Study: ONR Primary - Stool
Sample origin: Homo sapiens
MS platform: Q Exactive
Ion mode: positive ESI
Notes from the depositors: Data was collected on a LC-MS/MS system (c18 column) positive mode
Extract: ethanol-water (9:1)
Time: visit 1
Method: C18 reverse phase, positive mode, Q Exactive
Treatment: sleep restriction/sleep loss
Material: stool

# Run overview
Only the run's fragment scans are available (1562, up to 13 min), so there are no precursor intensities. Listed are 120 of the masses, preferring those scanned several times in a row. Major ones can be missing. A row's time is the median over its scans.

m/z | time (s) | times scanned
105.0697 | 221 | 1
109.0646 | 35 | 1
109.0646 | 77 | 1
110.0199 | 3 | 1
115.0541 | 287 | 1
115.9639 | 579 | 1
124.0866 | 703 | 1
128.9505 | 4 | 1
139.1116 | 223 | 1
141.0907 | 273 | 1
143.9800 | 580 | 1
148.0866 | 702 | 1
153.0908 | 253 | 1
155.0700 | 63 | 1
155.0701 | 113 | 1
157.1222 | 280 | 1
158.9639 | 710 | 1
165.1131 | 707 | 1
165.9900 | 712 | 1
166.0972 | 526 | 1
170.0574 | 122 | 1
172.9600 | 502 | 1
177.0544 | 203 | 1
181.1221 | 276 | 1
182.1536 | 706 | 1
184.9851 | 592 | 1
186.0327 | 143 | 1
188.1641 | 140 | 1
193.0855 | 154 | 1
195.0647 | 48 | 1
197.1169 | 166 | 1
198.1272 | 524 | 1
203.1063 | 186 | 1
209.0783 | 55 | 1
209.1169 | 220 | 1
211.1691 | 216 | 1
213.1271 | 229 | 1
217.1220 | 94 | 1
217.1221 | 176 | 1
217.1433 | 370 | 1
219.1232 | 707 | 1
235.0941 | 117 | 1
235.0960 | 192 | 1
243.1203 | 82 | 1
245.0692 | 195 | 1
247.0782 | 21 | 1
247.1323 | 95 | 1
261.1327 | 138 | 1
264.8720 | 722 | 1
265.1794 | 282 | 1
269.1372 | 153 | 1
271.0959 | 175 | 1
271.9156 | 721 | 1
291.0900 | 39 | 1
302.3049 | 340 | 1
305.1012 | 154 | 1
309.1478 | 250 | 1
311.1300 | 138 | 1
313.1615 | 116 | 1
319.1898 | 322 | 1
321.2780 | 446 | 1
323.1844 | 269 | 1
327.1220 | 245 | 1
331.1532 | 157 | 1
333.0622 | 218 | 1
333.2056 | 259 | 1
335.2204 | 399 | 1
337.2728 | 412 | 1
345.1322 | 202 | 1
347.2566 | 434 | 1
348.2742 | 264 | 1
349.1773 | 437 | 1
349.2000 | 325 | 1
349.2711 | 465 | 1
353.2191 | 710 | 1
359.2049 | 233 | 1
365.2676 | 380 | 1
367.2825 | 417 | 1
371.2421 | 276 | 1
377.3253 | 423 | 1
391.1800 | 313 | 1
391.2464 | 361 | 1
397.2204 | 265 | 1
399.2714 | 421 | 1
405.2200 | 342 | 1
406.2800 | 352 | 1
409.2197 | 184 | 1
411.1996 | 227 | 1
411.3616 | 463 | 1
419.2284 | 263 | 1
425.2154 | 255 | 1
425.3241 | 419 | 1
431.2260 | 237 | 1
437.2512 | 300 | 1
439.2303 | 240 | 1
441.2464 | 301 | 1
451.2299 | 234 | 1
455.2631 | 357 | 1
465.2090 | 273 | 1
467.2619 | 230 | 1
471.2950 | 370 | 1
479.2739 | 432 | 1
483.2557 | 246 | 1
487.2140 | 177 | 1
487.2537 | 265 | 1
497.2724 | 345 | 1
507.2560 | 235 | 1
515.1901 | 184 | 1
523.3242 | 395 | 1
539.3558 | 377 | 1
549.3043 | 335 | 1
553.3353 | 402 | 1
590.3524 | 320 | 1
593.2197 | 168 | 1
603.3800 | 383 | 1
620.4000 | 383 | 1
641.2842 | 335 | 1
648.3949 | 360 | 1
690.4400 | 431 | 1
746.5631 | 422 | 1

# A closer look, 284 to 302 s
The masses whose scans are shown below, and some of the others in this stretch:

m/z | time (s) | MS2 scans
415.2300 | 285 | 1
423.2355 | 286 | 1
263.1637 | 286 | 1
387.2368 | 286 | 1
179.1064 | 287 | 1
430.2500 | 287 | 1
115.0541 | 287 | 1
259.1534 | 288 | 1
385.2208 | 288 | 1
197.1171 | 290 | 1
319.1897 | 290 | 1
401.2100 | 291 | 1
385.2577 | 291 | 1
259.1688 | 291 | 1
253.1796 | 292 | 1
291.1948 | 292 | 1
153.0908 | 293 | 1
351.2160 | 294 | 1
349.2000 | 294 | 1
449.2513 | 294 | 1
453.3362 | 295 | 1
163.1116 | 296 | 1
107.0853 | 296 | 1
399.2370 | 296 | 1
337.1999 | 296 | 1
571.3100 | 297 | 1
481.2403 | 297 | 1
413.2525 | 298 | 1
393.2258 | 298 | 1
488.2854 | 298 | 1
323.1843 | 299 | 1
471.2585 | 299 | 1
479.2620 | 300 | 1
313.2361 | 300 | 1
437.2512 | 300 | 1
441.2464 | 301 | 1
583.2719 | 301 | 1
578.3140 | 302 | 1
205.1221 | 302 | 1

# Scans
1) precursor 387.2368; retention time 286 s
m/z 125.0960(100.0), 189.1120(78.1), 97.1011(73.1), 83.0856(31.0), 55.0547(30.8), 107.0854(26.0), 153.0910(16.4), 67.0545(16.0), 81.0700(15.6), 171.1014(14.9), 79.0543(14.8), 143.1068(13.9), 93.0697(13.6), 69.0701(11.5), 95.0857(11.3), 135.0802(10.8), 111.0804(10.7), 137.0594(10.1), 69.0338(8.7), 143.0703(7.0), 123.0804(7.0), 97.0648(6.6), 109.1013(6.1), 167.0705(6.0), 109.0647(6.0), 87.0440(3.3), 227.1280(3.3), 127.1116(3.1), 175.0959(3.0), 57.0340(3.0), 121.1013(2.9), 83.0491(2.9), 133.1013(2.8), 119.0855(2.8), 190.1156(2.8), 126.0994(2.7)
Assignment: The ion is C20H35O7+.
Peak assignments:
  189.1120 = C9H17O4+ loss of C11H18O3
  171.1014 = C9H15O3+
  167.0705 = C9H11O3+
  153.0910 = C9H13O2+
  143.1068 = C8H15O2+
  143.0703 = C7H11O3+
  137.0594 = C8H9O2+
  111.0804 = C7H11O+
  109.1013 = C8H13+
  109.0647 = C7H9O+
  107.0854 = C8H11+
  97.1011 = C7H13+
  97.0648 = C6H9O+
  95.0857 = C7H11+
  93.0697 = C7H9+
  83.0856 = C6H11+
  81.0700 = C6H9+
  79.0543 = C6H7+
  69.0701 = C5H9+
  69.0338 = C4H5O+
  67.0545 = C5H7+
  55.0547 = C4H7+

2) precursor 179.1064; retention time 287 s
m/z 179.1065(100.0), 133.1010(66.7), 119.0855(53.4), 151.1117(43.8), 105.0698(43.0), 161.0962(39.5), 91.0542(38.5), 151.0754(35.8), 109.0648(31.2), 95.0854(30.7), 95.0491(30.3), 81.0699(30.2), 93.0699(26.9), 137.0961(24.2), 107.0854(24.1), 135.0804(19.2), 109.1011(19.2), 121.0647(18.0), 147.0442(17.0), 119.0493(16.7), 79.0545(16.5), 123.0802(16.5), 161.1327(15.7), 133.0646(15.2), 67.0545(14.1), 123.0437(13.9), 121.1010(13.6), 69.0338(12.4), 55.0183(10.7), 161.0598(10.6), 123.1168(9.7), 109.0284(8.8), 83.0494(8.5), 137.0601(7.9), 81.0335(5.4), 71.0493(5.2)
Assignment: The ion is C11H15O2+.
Peak assignments:
  179.1065 = C11H15O2+ (precursor)
  161.0962 = C11H13O+ loss of H2O
  151.1117 = C10H15O+ loss of CO
  151.0754 = C9H11O2+ loss of C2H4
  137.0961 = C9H13O+ loss of C2H2O
  137.0601 = C8H9O2+ loss of C3H6
  133.1010 = C10H13+ loss of CH2O2
  133.0646 = C9H9O+ loss of C2H6O
  123.1168 = C9H15+ loss of C2O2
  123.0437 = C7H7O2+ loss of C4H8
  121.0647 = C8H9O+ loss of C3H6O
  119.0855 = C9H11+ loss of C2H4O2
  119.0493 = C8H7O+ loss of C3H8O
  109.1011 = C8H13+ loss of C3H2O2
  109.0648 = C7H9O+ loss of C4H6O
  109.0284 = C6H5O2+ loss of C5H10
  107.0854 = C8H11+ loss of C3H4O2
  105.0698 = C8H9+ loss of C3H6O2
  95.0854 = C7H11+ loss of C4H4O2
  95.0491 = C6H7O+ loss of C5H8O
  93.0699 = C7H9+ loss of C4H6O2
  91.0542 = C7H7+ loss of C4H8O2
  83.0494 = C5H7O+ loss of C6H8O
  81.0699 = C6H9+ loss of C5H6O2
  81.0335 = C5H5O+ loss of C6H10O
  79.0545 = C6H7+ loss of C5H8O2
  71.0493 = C4H7O+ loss of C7H8O
  69.0338 = C4H5O+ loss of C7H10O
  67.0545 = C5H7+ loss of C6H8O2
  55.0183 = C3H3O+ loss of C8H12O

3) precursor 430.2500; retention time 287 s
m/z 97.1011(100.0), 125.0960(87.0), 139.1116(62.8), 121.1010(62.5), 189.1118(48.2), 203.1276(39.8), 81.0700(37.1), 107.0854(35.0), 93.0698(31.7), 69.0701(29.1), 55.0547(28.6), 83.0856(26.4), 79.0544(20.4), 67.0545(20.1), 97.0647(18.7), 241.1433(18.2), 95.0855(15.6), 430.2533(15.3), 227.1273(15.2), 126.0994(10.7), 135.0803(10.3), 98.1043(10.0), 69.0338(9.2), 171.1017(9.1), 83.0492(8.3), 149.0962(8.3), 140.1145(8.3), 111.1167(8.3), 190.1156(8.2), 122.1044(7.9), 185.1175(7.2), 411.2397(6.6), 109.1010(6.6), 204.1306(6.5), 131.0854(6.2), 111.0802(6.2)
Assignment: Ion formula probably C22H37O8+. The selected precursor is its M+1 isotope peak.

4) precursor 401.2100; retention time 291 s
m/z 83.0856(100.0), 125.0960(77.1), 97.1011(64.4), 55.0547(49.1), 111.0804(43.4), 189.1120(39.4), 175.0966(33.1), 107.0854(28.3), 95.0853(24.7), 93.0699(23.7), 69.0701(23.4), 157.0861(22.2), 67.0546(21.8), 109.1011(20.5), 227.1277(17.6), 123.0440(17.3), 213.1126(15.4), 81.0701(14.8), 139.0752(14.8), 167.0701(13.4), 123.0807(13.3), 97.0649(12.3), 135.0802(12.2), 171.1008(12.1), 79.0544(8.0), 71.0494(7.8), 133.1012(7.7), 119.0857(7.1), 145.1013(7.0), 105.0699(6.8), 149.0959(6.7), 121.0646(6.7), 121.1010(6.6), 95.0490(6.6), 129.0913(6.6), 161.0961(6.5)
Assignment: By mass alone: 157.0861 C8H13O3+, 149.0959 C10H13O+, 145.1013 C11H13+, 133.1012 C10H13+, 129.0913 C7H13O2+, 123.0440 C7H7O2+, 121.0646 C8H9O+, 119.0857 C9H11+, 111.0804 C7H11O+, 109.1011 C8H13+, 107.0854 C8H11+, 105.0699 C8H9+, 97.1011 C7H13+, 97.0649 C6H9O+, 95.0853 C7H11+, 95.0490 C6H7O+, 93.0699 C7H9+, 83.0856 C6H11+, 81.0701 C6H9+, 79.0544 C6H7+, 71.0494 C4H7O+, 69.0701 C5H9+, 67.0546 C5H7+, 55.0547 C4H7+.

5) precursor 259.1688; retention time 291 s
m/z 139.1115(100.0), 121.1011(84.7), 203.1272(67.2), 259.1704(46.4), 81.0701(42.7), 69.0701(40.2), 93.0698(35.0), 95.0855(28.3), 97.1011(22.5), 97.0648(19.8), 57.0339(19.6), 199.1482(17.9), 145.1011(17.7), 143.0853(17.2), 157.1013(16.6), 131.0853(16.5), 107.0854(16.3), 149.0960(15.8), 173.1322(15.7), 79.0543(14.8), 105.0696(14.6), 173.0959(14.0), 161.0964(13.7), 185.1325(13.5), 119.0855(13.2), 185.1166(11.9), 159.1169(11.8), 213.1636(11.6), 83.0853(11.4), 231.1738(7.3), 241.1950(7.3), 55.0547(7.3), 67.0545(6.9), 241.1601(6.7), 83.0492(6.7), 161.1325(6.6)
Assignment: The ion is C17H23O2+.
Peak assignments:
  259.1704 = C17H23O2+ (precursor)
  231.1738 = C16H23O+ loss of CO
  213.1636 = C16H21+ loss of CH2O2
  199.1482 = C15H19+ loss of C2H4O2
  185.1325 = C14H17+ loss of C3H6O2
  173.1322 = C13H17+ loss of C4H6O2
  173.0959 = C12H13O+ loss of C5H10O
  161.1325 = C12H17+ loss of C5H6O2
  161.0964 = C11H13O+ loss of C6H10O
  159.1169 = C12H15+ loss of C5H8O2
  157.1013 = C12H13+ loss of C5H10O2
  149.0960 = C10H13O+ loss of C7H10O
  145.1011 = C11H13+ loss of C6H10O2
  143.0853 = C11H11+ loss of C6H12O2
  139.1115 = C9H15O+ loss of C8H8O
  131.0853 = C10H11+ loss of C7H12O2
  119.0855 = C9H11+ loss of C8H12O2
  107.0854 = C8H11+ loss of C9H12O2
  105.0696 = C8H9+ loss of C9H14O2
  97.1011 = C7H13+ loss of C10H10O2
  97.0648 = C6H9O+ loss of C11H14O
  95.0855 = C7H11+ loss of C10H12O2
  93.0698 = C7H9+ loss of C10H14O2
  83.0853 = C6H11+ loss of C11H12O2
  83.0492 = C5H7O+ loss of C12H16O
  81.0701 = C6H9+ loss of C11H14O2
  79.0543 = C6H7+ loss of C11H16O2
  69.0701 = C5H9+ loss of C12H14O2
  67.0545 = C5H7+ loss of C12H16O2
  57.0339 = C3H5O+
  55.0547 = C4H7+

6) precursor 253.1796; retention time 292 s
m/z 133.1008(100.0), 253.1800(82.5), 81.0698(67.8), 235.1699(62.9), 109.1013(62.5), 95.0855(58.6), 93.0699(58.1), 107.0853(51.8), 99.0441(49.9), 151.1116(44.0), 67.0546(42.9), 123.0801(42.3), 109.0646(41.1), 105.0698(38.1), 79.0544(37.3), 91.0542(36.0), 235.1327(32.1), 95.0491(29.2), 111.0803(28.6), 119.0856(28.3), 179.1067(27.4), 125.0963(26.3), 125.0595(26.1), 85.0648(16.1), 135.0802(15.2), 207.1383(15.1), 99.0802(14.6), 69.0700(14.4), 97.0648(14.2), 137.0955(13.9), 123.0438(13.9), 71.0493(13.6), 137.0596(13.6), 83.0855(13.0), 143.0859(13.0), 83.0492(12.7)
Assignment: Likely formula C15H24O3 ([M+H]+, ion C15H25O3+).
Peak assignments:
  253.1800 = C15H25O3+ (precursor)
  235.1699 = C15H23O2+ loss of H2O
  207.1383 = C13H19O2+ loss of C2H6O
  179.1067 = C11H15O2+ loss of C4H10O
  151.1116 = C10H15O+ loss of C5H10O2
  137.0955 = C9H13O+ loss of C6H12O2
  137.0596 = C8H9O2+ loss of C7H16O
  133.1008 = C10H13+ loss of C5H12O3
  125.0595 = C7H9O2+ loss of C8H16O
  123.0438 = C7H7O2+ loss of C8H18O
  119.0856 = C9H11+ loss of C6H14O3
  111.0803 = C7H11O+ loss of C8H14O2
  109.1013 = C8H13+ loss of C7H12O3
  109.0646 = C7H9O+ loss of C8H16O2
  107.0853 = C8H11+ loss of C7H14O3
  105.0698 = C8H9+ loss of C7H16O3
  99.0802 = C6H11O+ loss of C9H14O2
  99.0441 = C5H7O2+ loss of C10H18O
  97.0648 = C6H9O+ loss of C9H16O2
  95.0855 = C7H11+ loss of C8H14O3
  95.0491 = C6H7O+ loss of C9H18O2
  93.0699 = C7H9+ loss of C8H16O3
  91.0542 = C7H7+ loss of C8H18O3
  85.0648 = C5H9O+ loss of C10H16O2
  83.0855 = C6H11+ loss of C9H14O3
  83.0492 = C5H7O+ loss of C10H18O2
  81.0698 = C6H9+ loss of C9H16O3
  79.0544 = C6H7+ loss of C9H18O3
  71.0493 = C4H7O+ loss of C11H18O2
  69.0700 = C5H9+ loss of C10H16O3
  67.0546 = C5H7+ loss of C10H18O3

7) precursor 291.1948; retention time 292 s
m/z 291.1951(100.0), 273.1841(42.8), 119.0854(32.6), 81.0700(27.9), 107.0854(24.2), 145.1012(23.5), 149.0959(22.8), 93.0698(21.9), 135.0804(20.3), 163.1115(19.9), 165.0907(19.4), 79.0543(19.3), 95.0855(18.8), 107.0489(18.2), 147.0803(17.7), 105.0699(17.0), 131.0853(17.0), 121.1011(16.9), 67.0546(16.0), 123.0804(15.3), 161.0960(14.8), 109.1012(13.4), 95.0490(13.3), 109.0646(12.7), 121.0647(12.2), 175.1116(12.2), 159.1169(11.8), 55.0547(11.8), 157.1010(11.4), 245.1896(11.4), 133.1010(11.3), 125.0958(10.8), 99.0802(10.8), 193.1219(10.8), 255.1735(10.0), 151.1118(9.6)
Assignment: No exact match. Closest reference: FA 18:4;O ([M+H-H2O]+ 275.2006), shifted by +15.9949 (+O). Ion formula C18H27O3+. The formula is firmer than the structure.
Peak assignments:
  291.1951 = C18H27O3+ (precursor)
  273.1841 = C18H25O2+ loss of H2O
  245.1896 = C17H25O+ loss of CH2O2
  175.1116 = C12H15O+ loss of C6H12O2
  165.0907 = C10H13O2+ loss of C8H14O
  163.1115 = C11H15O+ loss of C7H12O2
  161.0960 = C11H13O+ loss of C7H14O2
  159.1169 = C12H15+ loss of C6H12O3
  157.1010 = C12H13+ loss of C6H14O3
  151.1118 = C10H15O+ loss of C8H12O2
  149.0959 = C10H13O+ loss of C8H14O2
  147.0803 = C10H11O+ loss of C8H16O2
  145.1012 = C11H13+ loss of C7H14O3
  133.1010 = C10H13+ loss of C8H14O3
  131.0853 = C10H11+ loss of C8H16O3
  121.0647 = C8H9O+ loss of C10H18O2
  119.0854 = C9H11+ loss of C9H16O3
  109.1012 = C8H13+ loss of C10H14O3
  109.0646 = C7H9O+ loss of C11H18O2
  107.0854 = C8H11+ loss of C10H16O3
  107.0489 = C7H7O+ loss of C11H20O2
  105.0699 = C8H9+ loss of C10H18O3
  99.0802 = C6H11O+ loss of C12H16O2
  95.0855 = C7H11+ loss of C11H16O3
  95.0490 = C6H7O+ loss of C12H20O2
  93.0698 = C7H9+ loss of C11H18O3
  81.0700 = C6H9+
  79.0543 = C6H7+
  67.0546 = C5H7+
  55.0547 = C4H7+

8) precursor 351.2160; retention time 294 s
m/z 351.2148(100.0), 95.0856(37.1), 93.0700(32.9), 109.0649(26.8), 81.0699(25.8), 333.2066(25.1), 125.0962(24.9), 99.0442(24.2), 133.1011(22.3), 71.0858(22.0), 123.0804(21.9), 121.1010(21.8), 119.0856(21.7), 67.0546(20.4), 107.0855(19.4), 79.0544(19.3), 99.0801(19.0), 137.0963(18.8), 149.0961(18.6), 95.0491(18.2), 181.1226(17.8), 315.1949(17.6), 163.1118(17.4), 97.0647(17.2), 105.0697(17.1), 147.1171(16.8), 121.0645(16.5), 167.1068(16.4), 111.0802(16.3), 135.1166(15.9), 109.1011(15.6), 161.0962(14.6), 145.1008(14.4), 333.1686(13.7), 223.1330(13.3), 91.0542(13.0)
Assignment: Ion formula probably C20H31O5+.
Peak assignments:
  351.2148 = C20H31O5+ (precursor)
  333.2066 = C20H29O4+ loss of H2O
  315.1949 = C20H27O3+ loss of 2 H2O
  223.1330 = C13H19O3+ loss of C7H12O2
  181.1226 = C11H17O2+ loss of C9H14O3
  167.1068 = C10H15O2+ loss of C10H16O3
  163.1118 = C11H15O+ loss of C9H16O4
  161.0962 = C11H13O+ loss of C9H18O4
  149.0961 = C10H13O+
  147.1171 = C11H15+
  145.1008 = C11H13+
  137.0963 = C9H13O+
  135.1166 = C10H15+
  133.1011 = C10H13+
  121.0645 = C8H9O+
  119.0856 = C9H11+
  111.0802 = C7H11O+
  109.1011 = C8H13+
  109.0649 = C7H9O+
  107.0855 = C8H11+
  105.0697 = C8H9+
  99.0801 = C6H11O+
  99.0442 = C5H7O2+
  97.0647 = C6H9O+
  95.0856 = C7H11+
  95.0491 = C6H7O+
  93.0700 = C7H9+
  91.0542 = C7H7+
  81.0699 = C6H9+
  79.0544 = C6H7+
  71.0858 = C5H11+
  67.0546 = C5H7+

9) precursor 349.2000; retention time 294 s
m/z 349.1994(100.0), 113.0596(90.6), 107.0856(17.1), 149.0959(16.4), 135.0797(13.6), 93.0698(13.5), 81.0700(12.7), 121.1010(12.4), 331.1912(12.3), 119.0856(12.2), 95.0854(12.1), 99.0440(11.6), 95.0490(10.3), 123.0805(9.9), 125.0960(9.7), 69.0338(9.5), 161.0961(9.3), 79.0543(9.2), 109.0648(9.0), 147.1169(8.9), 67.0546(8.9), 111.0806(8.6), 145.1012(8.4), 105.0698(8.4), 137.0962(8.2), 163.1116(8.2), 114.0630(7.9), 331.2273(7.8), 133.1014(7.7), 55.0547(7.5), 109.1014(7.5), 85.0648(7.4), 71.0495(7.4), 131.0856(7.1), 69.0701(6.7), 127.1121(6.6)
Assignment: The ion is C20H29O5+.
Peak assignments:
  349.1994 = C20H29O5+ (precursor)
  331.1912 = C20H27O4+ loss of H2O
  163.1116 = C11H15O+ loss of C9H14O4
  161.0961 = C11H13O+ loss of C9H16O4
  149.0959 = C10H13O+
  147.1169 = C11H15+
  145.1012 = C11H13+
  137.0962 = C9H13O+
  133.1014 = C10H13+
  131.0856 = C10H11+
  127.1121 = C8H15O+
  119.0856 = C9H11+
  113.0596 = C6H9O2+
  111.0806 = C7H11O+
  109.1014 = C8H13+
  109.0648 = C7H9O+
  107.0856 = C8H11+
  105.0698 = C8H9+
  99.0440 = C5H7O2+
  95.0854 = C7H11+
  95.0490 = C6H7O+
  93.0698 = C7H9+
  85.0648 = C5H9O+
  81.0700 = C6H9+
  79.0543 = C6H7+
  71.0495 = C4H7O+
  69.0701 = C5H9+
  69.0338 = C4H5O+
  67.0546 = C5H7+
  55.0547 = C4H7+

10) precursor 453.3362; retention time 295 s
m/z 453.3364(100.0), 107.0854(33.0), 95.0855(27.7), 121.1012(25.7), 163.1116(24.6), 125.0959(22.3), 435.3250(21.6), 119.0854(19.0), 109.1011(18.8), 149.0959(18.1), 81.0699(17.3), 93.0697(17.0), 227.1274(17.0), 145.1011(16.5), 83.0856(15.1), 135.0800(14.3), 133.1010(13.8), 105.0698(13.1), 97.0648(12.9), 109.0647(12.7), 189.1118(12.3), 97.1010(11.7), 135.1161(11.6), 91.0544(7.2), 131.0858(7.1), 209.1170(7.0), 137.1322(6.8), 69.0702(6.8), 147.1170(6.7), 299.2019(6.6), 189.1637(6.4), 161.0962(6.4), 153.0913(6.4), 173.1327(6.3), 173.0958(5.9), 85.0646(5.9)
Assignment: The ion is C30H45O3+.
Peak assignments:
  453.3364 = C30H45O3+ (precursor)
  435.3250 = C30H43O2+ loss of H2O
  209.1170 = C12H17O3+
  189.1637 = C14H21+
  173.1327 = C13H17+
  173.0958 = C12H13O+
  163.1116 = C11H15O+
  161.0962 = C11H13O+
  153.0913 = C9H13O2+
  149.0959 = C10H13O+
  147.1170 = C11H15+
  145.1011 = C11H13+
  137.1322 = C10H17+
  135.1161 = C10H15+
  133.1010 = C10H13+
  131.0858 = C10H11+
  119.0854 = C9H11+
  109.1011 = C8H13+
  109.0647 = C7H9O+
  107.0854 = C8H11+
  105.0698 = C8H9+
  97.1010 = C7H13+
  97.0648 = C6H9O+
  95.0855 = C7H11+
  93.0697 = C7H9+
  91.0544 = C7H7+
  85.0646 = C5H9O+
  83.0856 = C6H11+
  81.0699 = C6H9+
  69.0702 = C5H9+

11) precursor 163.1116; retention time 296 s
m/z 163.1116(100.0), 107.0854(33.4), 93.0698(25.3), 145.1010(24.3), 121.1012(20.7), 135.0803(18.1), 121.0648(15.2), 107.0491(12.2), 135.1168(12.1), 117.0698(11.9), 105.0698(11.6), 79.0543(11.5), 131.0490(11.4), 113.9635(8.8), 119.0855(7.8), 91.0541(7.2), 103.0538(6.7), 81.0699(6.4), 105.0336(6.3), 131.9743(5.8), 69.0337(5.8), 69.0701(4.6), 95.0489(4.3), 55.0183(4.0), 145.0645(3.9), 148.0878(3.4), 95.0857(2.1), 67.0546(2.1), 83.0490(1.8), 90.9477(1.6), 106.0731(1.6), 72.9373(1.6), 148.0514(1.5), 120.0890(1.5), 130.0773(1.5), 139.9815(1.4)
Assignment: The ion is C11H15O+.
Peak assignments:
  163.1116 = C11H15O+ (precursor)
  148.0878 = C10H12O+•
  145.1010 = C11H13+ loss of H2O
  135.1168 = C10H15+ loss of CO
  121.0648 = C8H9O+ loss of C3H6
  119.0855 = C9H11+ loss of C2H4O
  117.0698 = C9H9+ loss of C2H6O
  107.0854 = C8H11+ loss of C3H4O
  107.0491 = C7H7O+ loss of C4H8
  105.0698 = C8H9+ loss of C3H6O
  105.0336 = C7H5O+ loss of C4H10
  103.0538 = C8H7+ loss of C3H8O
  95.0857 = C7H11+ loss of C4H4O
  95.0489 = C6H7O+ loss of C5H8
  93.0698 = C7H9+ loss of C4H6O
  91.0541 = C7H7+ loss of C4H8O
  83.0490 = C5H7O+ loss of C6H8
  81.0699 = C6H9+ loss of C5H6O
  79.0543 = C6H7+ loss of C5H8O
  69.0701 = C5H9+ loss of C6H6O
  69.0337 = C4H5O+ loss of C7H10
  67.0546 = C5H7+ loss of C6H8O
  55.0183 = C3H3O+ loss of C8H12

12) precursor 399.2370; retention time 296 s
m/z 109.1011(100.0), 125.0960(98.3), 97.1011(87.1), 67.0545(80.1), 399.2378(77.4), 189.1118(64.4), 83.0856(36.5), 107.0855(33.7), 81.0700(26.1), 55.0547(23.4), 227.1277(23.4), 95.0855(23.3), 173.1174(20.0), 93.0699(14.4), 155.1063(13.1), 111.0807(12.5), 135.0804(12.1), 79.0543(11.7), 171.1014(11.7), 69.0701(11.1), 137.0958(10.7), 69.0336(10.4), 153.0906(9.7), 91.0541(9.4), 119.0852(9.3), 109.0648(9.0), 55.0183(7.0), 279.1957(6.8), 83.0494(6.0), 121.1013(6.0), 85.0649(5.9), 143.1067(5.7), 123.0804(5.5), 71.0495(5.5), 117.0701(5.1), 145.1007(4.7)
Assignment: The ion is C21H35O7+.
Peak assignments:
  399.2378 = C21H35O7+ (precursor)
  279.1957 = C17H27O3+ loss of C4H8O4
  227.1277 = C12H19O4+ loss of C9H16O3
  189.1118 = C9H17O4+
  173.1174 = C9H17O3+
  171.1014 = C9H15O3+
  155.1063 = C9H15O2+
  153.0906 = C9H13O2+
  145.1007 = C11H13+
  143.1067 = C8H15O2+
  137.0958 = C9H13O+
  119.0852 = C9H11+
  117.0701 = C9H9+
  111.0807 = C7H11O+
  109.1011 = C8H13+
  109.0648 = C7H9O+
  107.0855 = C8H11+
  97.1011 = C7H13+
  95.0855 = C7H11+
  93.0699 = C7H9+
  91.0541 = C7H7+
  85.0649 = C5H9O+
  83.0856 = C6H11+
  83.0494 = C5H7O+
  81.0700 = C6H9+
  79.0543 = C6H7+
  71.0495 = C4H7O+
  69.0701 = C5H9+
  69.0336 = C4H5O+
  67.0545 = C5H7+
  55.0547 = C4H7+
  55.0183 = C3H3O+

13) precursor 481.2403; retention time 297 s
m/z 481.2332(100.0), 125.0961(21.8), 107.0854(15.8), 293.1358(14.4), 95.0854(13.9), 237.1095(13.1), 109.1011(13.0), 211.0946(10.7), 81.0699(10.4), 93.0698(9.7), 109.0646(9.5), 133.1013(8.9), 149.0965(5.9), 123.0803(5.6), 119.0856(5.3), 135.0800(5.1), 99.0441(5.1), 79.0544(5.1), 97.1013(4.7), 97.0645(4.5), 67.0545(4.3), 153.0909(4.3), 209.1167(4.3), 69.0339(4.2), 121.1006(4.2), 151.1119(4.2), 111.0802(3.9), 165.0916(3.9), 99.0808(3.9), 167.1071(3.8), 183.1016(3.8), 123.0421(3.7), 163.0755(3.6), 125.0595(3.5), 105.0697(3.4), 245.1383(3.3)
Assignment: By mass alone: 167.1071 C10H15O2+, 153.0909 C9H13O2+, 151.1119 C10H15O+, 149.0965 C10H13O+, 133.1013 C10H13+, 125.0595 C7H9O2+, 119.0856 C9H11+, 111.0802 C7H11O+, 109.1011 C8H13+, 109.0646 C7H9O+, 107.0854 C8H11+, 105.0697 C8H9+, 99.0808 C6H11O+, 99.0441 C5H7O2+, 97.1013 C7H13+, 97.0645 C6H9O+, 95.0854 C7H11+, 93.0698 C7H9+, 81.0699 C6H9+, 79.0544 C6H7+, 69.0339 C4H5O+, 67.0545 C5H7+. Ranked ion formulas (unconfirmed): C23H38NaO9+ 0.28.

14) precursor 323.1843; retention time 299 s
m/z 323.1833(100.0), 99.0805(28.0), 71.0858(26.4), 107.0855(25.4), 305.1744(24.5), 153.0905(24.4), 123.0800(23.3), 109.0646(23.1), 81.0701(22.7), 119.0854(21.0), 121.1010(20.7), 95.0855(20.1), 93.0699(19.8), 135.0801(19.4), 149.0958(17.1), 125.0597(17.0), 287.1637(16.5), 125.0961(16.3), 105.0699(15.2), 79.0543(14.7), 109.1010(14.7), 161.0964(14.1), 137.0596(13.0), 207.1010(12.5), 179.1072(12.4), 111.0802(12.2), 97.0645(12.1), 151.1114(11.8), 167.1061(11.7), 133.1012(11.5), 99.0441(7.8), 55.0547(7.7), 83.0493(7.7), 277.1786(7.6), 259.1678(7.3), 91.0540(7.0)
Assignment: Ion formula probably C18H27O5+. This ion alone may not settle the call.
Peak assignments:
  323.1833 = C18H27O5+ (precursor)
  305.1744 = C18H25O4+ loss of H2O
  287.1637 = C18H23O3+ loss of 2 H2O
  207.1010 = C12H15O3+ loss of C6H12O2
  179.1072 = C11H15O2+ loss of C7H12O3
  167.1061 = C10H15O2+ loss of C8H12O3
  161.0964 = C11H13O+ loss of C7H14O4
  153.0905 = C9H13O2+ loss of C9H14O3
  151.1114 = C10H15O+ loss of C8H12O4
  149.0958 = C10H13O+ loss of C8H14O4
  137.0596 = C8H9O2+ loss of C10H18O3
  133.1012 = C10H13+ loss of C8H14O5
  125.0597 = C7H9O2+ loss of C11H18O3
  119.0854 = C9H11+
  111.0802 = C7H11O+
  109.1010 = C8H13+
  109.0646 = C7H9O+
  107.0855 = C8H11+
  105.0699 = C8H9+
  99.0805 = C6H11O+
  99.0441 = C5H7O2+
  97.0645 = C6H9O+
  95.0855 = C7H11+
  93.0699 = C7H9+
  91.0540 = C7H7+
  83.0493 = C5H7O+
  81.0701 = C6H9+
  79.0543 = C6H7+
  71.0858 = C5H11+
  55.0547 = C4H7+

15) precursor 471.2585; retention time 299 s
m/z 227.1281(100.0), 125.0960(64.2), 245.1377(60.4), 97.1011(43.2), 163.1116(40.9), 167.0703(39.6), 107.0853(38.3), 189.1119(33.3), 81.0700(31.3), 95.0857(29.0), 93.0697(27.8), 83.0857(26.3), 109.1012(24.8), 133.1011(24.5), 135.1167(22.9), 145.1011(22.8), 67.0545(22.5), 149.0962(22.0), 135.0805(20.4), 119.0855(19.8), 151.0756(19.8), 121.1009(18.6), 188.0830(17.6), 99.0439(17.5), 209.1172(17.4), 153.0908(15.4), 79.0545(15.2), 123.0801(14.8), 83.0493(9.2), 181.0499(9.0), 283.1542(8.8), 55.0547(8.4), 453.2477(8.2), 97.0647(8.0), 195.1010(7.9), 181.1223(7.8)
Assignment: Ion formula probably C24H39O9+.
Peak assignments:
  453.2477 = C24H37O8+ loss of H2O
  283.1542 = C15H23O5+ loss of C9H16O4
  245.1377 = C12H21O5+
  227.1281 = C12H19O4+
  209.1172 = C12H17O3+
  195.1010 = C11H15O3+
  189.1119 = C9H17O4+
  188.0830 = C12H12O2+•
  181.1223 = C11H17O2+
  181.0499 = C9H9O4+
  167.0703 = C9H11O3+
  163.1116 = C11H15O+
  153.0908 = C9H13O2+
  151.0756 = C9H11O2+
  149.0962 = C10H13O+
  145.1011 = C11H13+
  135.1167 = C10H15+
  133.1011 = C10H13+
  119.0855 = C9H11+
  109.1012 = C8H13+
  107.0853 = C8H11+
  99.0439 = C5H7O2+
  97.1011 = C7H13+
  97.0647 = C6H9O+
  95.0857 = C7H11+
  93.0697 = C7H9+
  83.0857 = C6H11+
  83.0493 = C5H7O+
  81.0700 = C6H9+
  79.0545 = C6H7+
  67.0545 = C5H7+
  55.0547 = C4H7+

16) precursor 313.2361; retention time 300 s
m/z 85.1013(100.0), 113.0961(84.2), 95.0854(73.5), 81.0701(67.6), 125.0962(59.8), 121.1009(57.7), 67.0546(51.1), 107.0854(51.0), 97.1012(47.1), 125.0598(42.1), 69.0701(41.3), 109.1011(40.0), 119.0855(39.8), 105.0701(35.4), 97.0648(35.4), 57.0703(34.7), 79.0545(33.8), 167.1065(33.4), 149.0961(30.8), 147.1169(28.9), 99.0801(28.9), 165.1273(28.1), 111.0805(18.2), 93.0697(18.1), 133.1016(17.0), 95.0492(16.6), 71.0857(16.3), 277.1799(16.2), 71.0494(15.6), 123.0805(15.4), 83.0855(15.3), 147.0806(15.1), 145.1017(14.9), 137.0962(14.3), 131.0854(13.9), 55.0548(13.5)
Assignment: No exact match. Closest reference: FA 18:3;O ([M+H]+ 295.2268), shifted by +18.0106 (+H2O). Ion formula C18H33O4+. Treat the relationship as a lead only.
Peak assignments:
  165.1273 = C11H17O+ loss of C7H16O3
  149.0961 = C10H13O+
  147.1169 = C11H15+
  145.1017 = C11H13+
  137.0962 = C9H13O+ loss of C9H20O3
  133.1016 = C10H13+
  131.0854 = C10H11+
  125.0598 = C7H9O2+ loss of C11H24O2
  119.0855 = C9H11+
  113.0961 = C7H13O+
  111.0805 = C7H11O+
  109.1011 = C8H13+
  107.0854 = C8H11+
  105.0701 = C8H9+
  99.0801 = C6H11O+
  97.1012 = C7H13+
  97.0648 = C6H9O+
  95.0854 = C7H11+
  95.0492 = C6H7O+
  93.0697 = C7H9+
  85.1013 = C6H13+
  83.0855 = C6H11+
  81.0701 = C6H9+
  79.0545 = C6H7+
  71.0857 = C5H11+
  71.0494 = C4H7O+
  69.0701 = C5H9+
  67.0546 = C5H7+
  57.0703 = C4H9+
  55.0548 = C4H7+

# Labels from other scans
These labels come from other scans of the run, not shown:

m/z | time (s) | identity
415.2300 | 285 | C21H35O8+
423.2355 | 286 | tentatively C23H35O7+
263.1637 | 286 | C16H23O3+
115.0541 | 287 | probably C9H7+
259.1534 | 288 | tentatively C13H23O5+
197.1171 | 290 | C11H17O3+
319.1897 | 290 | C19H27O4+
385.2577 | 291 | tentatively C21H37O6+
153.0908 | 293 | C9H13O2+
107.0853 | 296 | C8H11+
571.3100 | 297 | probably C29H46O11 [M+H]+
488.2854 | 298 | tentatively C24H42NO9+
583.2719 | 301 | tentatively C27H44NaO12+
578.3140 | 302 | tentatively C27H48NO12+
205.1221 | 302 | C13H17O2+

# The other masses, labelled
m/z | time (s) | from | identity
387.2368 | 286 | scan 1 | C20H35O7+
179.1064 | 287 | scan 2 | C11H15O2+
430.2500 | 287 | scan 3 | perhaps an isotope peak of C22H37O8+
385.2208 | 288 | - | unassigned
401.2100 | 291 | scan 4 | unassigned
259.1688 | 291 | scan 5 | C17H23O2+
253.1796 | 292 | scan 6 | probably C15H24O3 [M+H]+
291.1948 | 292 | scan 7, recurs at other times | C18H27O3+ (perhaps background, or a peak's tail)
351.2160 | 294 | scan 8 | tentatively C20H31O5+
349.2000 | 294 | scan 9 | C20H29O5+
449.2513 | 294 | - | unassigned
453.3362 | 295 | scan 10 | C30H45O3+
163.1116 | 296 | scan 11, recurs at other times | C11H15O+ (perhaps background, or a peak's tail)
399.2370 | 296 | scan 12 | C21H35O7+
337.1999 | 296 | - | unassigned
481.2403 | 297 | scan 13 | unassigned
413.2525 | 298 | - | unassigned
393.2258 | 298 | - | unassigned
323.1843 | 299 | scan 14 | tentatively C18H27O5+
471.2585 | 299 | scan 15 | tentatively C24H39O9+
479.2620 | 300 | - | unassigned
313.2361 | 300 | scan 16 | C18H33O4+
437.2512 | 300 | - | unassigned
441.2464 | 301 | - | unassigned